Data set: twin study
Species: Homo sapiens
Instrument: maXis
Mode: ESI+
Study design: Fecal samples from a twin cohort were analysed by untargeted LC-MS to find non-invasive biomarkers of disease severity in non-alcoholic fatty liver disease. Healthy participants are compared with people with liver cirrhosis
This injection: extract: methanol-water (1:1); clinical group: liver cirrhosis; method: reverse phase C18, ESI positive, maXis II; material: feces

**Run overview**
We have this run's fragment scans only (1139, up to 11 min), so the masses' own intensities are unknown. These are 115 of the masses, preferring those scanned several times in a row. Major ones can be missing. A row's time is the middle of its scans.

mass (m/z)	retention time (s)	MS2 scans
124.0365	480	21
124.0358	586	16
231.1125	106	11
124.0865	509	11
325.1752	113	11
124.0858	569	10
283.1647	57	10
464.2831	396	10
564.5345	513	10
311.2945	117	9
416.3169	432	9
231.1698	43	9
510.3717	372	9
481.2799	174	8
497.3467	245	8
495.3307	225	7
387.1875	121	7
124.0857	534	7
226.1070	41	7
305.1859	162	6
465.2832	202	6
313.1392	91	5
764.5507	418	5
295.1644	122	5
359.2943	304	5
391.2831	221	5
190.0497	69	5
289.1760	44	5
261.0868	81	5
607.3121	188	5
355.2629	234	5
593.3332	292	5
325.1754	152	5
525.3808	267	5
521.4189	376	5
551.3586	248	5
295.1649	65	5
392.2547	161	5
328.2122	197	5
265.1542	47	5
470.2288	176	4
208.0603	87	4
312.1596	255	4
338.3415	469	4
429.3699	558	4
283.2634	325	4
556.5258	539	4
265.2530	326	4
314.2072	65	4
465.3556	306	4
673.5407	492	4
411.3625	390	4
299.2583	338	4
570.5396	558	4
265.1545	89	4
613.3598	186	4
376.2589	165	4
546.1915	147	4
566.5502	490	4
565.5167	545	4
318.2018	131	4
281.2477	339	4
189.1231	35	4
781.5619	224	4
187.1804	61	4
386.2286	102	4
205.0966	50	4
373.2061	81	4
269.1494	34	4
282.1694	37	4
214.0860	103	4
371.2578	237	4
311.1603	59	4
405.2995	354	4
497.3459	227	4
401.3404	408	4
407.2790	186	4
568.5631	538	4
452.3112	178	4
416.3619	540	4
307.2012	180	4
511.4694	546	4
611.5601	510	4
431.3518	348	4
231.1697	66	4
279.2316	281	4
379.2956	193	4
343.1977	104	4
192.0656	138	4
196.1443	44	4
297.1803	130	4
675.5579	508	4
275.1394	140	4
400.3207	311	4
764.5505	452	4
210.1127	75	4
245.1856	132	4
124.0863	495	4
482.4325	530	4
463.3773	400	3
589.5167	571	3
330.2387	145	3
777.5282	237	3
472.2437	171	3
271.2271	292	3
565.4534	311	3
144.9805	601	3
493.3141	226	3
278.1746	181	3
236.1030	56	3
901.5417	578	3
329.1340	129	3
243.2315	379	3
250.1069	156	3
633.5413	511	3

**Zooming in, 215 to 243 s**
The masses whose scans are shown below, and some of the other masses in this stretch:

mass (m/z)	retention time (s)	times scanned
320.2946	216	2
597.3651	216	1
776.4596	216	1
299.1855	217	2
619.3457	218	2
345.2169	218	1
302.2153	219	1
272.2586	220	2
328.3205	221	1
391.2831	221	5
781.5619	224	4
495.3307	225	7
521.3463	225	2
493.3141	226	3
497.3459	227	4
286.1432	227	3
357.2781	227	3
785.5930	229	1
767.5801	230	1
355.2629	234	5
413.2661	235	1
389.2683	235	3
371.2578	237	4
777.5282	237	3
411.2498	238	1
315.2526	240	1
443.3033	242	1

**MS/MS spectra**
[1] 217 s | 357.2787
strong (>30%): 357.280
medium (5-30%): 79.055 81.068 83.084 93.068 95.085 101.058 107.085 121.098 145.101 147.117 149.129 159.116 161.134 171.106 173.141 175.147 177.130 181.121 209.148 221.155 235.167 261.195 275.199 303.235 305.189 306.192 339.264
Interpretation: Ion formula C24H37O2+; adduct and structure open.

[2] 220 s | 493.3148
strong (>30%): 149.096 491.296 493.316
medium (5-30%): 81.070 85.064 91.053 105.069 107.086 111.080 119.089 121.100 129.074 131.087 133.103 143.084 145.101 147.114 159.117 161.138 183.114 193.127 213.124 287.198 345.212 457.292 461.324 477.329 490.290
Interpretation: Tentative composition C28H45O7+.

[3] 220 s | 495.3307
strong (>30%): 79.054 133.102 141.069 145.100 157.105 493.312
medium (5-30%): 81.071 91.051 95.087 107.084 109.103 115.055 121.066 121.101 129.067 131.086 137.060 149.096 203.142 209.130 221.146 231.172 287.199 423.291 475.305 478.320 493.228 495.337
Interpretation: Tentative composition C28H47O7+.

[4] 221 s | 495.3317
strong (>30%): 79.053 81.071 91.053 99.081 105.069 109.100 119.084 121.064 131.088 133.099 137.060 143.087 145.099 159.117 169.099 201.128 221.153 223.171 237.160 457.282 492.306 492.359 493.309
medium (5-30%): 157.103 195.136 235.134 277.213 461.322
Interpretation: Tentative composition C28H47O7+. This scan alone may not settle the call. Some main peaks are unassigned, so the spectrum may be mixed.

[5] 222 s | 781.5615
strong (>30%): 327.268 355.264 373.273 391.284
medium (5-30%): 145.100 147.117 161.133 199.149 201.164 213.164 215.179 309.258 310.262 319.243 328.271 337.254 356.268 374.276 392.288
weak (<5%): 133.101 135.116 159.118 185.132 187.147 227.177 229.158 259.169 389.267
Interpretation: Ion formula C48H77O8+; adduct and structure open. Estimated probability 1.00. Class: Steroids and steroid derivatives.
Annotated peaks:
m/z 133.101 C10H13+
m/z 135.116 C10H15+
m/z 145.100 C11H13+
m/z 147.117 C11H15+
m/z 161.133 C12H17+
m/z 185.132 C14H17+
m/z 187.147 C14H19+
m/z 213.164 C16H21+
m/z 215.179 C16H23+
m/z 229.158 C16H21O+
m/z 259.169 C17H23O2+
m/z 309.258 C23H33+
m/z 327.268 C23H35O+
m/z 373.273 C24H37O3+
m/z 389.267 C24H37O4+
m/z 391.284 C24H39O4+

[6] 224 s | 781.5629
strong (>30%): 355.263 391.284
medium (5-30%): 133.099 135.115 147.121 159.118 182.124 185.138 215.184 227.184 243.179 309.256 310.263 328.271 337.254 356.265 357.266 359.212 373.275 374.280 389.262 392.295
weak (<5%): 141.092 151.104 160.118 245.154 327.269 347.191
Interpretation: Tentative composition C48H77O8+. This scan alone may not settle the call. Estimated probability 0.88.
Annotated peaks:
m/z 245.154 C16H21O2+
m/z 309.256 C23H33+
m/z 355.263 C24H35O2+
m/z 374.280 C24H38O3+•
m/z 391.284 C24H39O4+

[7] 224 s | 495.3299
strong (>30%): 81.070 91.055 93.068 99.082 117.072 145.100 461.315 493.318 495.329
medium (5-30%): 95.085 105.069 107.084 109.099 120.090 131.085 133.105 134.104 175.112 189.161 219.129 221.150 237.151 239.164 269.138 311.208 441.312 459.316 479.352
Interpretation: Tentative composition C28H47O7+.

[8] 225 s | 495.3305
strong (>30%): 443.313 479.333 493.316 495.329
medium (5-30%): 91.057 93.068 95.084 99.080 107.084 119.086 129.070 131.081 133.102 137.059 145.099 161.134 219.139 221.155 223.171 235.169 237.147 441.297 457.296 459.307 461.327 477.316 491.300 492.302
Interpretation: Tentative composition C28H47O7+.

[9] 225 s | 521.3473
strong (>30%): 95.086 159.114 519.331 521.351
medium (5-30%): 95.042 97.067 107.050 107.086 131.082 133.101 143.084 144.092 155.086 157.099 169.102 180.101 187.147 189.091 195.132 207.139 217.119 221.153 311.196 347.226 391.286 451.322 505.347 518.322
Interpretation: Tentative composition C30H49O7+.

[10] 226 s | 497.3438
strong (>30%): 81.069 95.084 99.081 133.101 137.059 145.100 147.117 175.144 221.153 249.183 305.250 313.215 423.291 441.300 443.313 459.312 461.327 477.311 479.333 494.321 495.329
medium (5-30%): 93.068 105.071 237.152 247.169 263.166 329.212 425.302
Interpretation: Tentative composition C28H49O7+. This scan alone may not settle the call.

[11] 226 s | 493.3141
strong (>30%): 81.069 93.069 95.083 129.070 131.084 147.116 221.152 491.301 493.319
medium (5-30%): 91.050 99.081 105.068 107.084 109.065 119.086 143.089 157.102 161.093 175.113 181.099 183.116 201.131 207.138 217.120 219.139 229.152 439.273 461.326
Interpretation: Small ions: 147.116 C11H15+, 109.065 C7H9O+, 99.081 C6H11O+, 93.069 C7H9+.

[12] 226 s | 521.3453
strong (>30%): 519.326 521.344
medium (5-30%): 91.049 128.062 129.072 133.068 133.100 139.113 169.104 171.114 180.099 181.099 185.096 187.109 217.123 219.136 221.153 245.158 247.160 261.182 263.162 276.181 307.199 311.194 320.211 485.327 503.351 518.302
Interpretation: Tentative composition C30H49O7+. The call may need more than this one scan.

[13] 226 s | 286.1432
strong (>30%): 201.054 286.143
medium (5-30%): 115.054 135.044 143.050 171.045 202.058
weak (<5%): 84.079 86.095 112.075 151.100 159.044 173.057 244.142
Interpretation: Neutral formula C17H19NO3 ([M+H]+); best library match Piperine, SMILES O=C(C=CC=Cc1ccc2c(c1)OCO2)N1CCCCC1. Belongs to Alkaloids and derivatives.
Annotated peaks:
m/z 86.095 C5H12N+
m/z 112.075 C6H10NO+
m/z 115.054 C9H7+
m/z 135.044 C8H7O2+
m/z 143.050 C10H7O+
m/z 159.044 C10H7O2+
m/z 171.045 C11H7O2+
m/z 201.054 C12H9O3+ loss of C5H11N
m/z 286.143 C17H20NO3+ (precursor)

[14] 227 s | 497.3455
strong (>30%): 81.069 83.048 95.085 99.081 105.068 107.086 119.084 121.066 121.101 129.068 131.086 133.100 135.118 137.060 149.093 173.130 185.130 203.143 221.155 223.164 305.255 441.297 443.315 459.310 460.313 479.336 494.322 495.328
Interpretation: Tentative composition C28H49O7+.

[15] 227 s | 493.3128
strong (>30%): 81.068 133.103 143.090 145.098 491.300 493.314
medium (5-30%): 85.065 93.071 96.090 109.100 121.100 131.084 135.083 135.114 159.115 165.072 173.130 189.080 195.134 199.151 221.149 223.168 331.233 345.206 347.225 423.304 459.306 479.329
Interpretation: Tentative composition C26H46NaO7+.

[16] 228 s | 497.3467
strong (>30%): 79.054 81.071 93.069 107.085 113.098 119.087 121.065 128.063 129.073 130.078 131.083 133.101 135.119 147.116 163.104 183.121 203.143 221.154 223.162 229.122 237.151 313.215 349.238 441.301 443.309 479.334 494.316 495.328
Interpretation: Tentative composition C28H49O7+.

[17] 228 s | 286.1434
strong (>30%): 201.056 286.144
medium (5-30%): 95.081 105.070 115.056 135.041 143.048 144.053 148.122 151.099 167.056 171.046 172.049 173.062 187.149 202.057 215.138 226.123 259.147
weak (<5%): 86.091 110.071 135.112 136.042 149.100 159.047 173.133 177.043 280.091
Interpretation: Ion formula C17H20NO3+; adduct and structure open. This scan alone may not settle the call.

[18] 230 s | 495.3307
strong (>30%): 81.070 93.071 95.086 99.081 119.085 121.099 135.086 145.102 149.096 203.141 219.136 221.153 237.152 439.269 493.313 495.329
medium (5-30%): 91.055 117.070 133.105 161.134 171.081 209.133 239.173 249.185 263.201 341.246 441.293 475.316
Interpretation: Tentative composition C28H47O7+.

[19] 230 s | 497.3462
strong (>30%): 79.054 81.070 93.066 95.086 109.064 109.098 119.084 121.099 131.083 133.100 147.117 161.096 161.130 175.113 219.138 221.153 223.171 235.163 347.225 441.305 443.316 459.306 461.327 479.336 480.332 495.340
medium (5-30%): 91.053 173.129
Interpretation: Ion formula C28H49O7+; adduct and structure open. Estimated probability 0.96.
Chance of each structure for C28H48O7 [M+H]+:
25-Hydroxy-24-epi-brassinolide, CC(C(O)C(O)C(C)C(C)(C)O)C1CCC2C3COC(=O)C4CC(O)C(O)CC4(C)C3CCC12C 0.09
CC(C)C(C)C(O)C(O)C(C)C1CCC2(O)C3COC(=O)C4CC(O)C(O)CC4(C)C3CCC12C 0.03
none of these 0.88
Annotated peaks:
m/z 79.054 C6H7+
m/z 81.070 C6H9+
m/z 91.053 C7H7+
m/z 95.086 C7H11+
m/z 109.064 C7H9O+
m/z 119.084 C9H11+
m/z 133.100 C10H13+
m/z 147.117 C11H15+
m/z 161.096 C11H13O+
m/z 219.138 C14H19O2+
m/z 221.153 C14H21O2+
m/z 461.327 C28H45O5+ loss of 2 H2O
m/z 479.336 C28H47O6+ loss of H2O

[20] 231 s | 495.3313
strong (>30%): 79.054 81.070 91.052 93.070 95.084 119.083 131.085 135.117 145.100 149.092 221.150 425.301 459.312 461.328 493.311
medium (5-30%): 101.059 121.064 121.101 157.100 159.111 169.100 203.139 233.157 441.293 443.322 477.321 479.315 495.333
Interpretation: Tentative composition C28H47O7+.

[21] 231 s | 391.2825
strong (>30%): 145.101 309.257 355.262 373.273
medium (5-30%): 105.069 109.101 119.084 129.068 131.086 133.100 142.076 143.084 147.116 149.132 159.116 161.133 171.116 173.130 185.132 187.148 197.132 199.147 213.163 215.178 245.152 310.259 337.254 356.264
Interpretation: 12-Ketolithocholic acid, C24H38O4, [M+H]+, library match (level 2). SMILES CC(CCC(=O)O)C1CCC2C3CCC4CC(O)CCC4(C)C3CC(=O)C12C. Class: Lipids and lipid-like molecules / Steroids and steroid derivatives.
Annotated peaks:
m/z 105.069 C8H9+
m/z 109.101 C8H13+
m/z 119.084 C9H11+
m/z 131.086 C10H11+
m/z 133.100 C10H13+
m/z 145.101 C11H13+
m/z 147.116 C11H15+
m/z 149.132 C11H17+
m/z 159.116 C12H15+
m/z 161.133 C12H17+
m/z 171.116 C13H15+
m/z 185.132 C14H17+
m/z 187.148 C14H19+
m/z 199.147 C15H19+
m/z 213.163 C16H21+
m/z 245.152 C16H21O2+
m/z 309.257 C23H33+
m/z 355.262 C24H35O2+ loss of 2 H2O
m/z 373.273 C24H37O3+ loss of H2O

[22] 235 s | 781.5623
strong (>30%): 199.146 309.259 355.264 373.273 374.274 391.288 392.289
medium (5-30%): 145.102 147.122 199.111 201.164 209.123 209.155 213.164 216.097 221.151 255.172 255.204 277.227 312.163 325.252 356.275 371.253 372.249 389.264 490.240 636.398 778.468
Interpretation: Appears at about the same time as scan 21, and the two masses fit one molecule, C24H38O4, as [M+H]+ there and [2M+H]+ here. That would make the ion C48H77O8+.

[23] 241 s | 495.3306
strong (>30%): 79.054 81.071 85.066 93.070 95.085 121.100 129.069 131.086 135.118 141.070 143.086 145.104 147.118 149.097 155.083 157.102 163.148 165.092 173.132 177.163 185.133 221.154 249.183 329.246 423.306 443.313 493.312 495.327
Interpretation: Tentative composition C28H47O7+.

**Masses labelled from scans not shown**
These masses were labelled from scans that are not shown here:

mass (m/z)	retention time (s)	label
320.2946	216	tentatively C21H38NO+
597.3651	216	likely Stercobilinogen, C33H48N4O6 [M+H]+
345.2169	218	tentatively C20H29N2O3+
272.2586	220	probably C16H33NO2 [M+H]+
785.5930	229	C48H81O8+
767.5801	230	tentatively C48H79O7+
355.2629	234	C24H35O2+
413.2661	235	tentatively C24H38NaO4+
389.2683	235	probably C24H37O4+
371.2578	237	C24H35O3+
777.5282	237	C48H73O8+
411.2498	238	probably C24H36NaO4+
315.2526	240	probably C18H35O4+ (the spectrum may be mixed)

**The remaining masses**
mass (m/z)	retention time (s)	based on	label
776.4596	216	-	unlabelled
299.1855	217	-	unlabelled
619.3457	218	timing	probably [M+Na]+ of the molecule that gives 597.3651 (likely Stercobilinogen)
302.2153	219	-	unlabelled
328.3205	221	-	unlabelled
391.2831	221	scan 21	putatively 12-Ketolithocholic acid, C24H38O4 [M+H]+
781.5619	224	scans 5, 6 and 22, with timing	probably [2M+H]+ of the molecule that gives 391.2831 (putatively 12-Ketolithocholic acid)
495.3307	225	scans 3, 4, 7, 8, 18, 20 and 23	tentatively C28H47O7+
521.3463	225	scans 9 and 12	tentatively C30H49O7+
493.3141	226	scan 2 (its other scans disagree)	tentatively C28H45O7+
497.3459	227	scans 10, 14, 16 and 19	tentatively C28H49O7+
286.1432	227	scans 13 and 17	putatively Piperine, C17H19NO3 [M+H]+
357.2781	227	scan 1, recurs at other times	probably C24H37O2+ (perhaps background, or a peak's tail)
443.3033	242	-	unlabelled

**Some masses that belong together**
- At 216 s, 2 masses probably come from one molecule, likely Stercobilinogen (C33H48N4O6): 597.3651 [M+H]+ and 619.3457 [M+Na]+.
- At 221 s, 2 masses probably come from one molecule, putatively 12-Ketolithocholic acid (C24H38O4): 391.2831 [M+H]+ and 781.5619 [2M+H]+.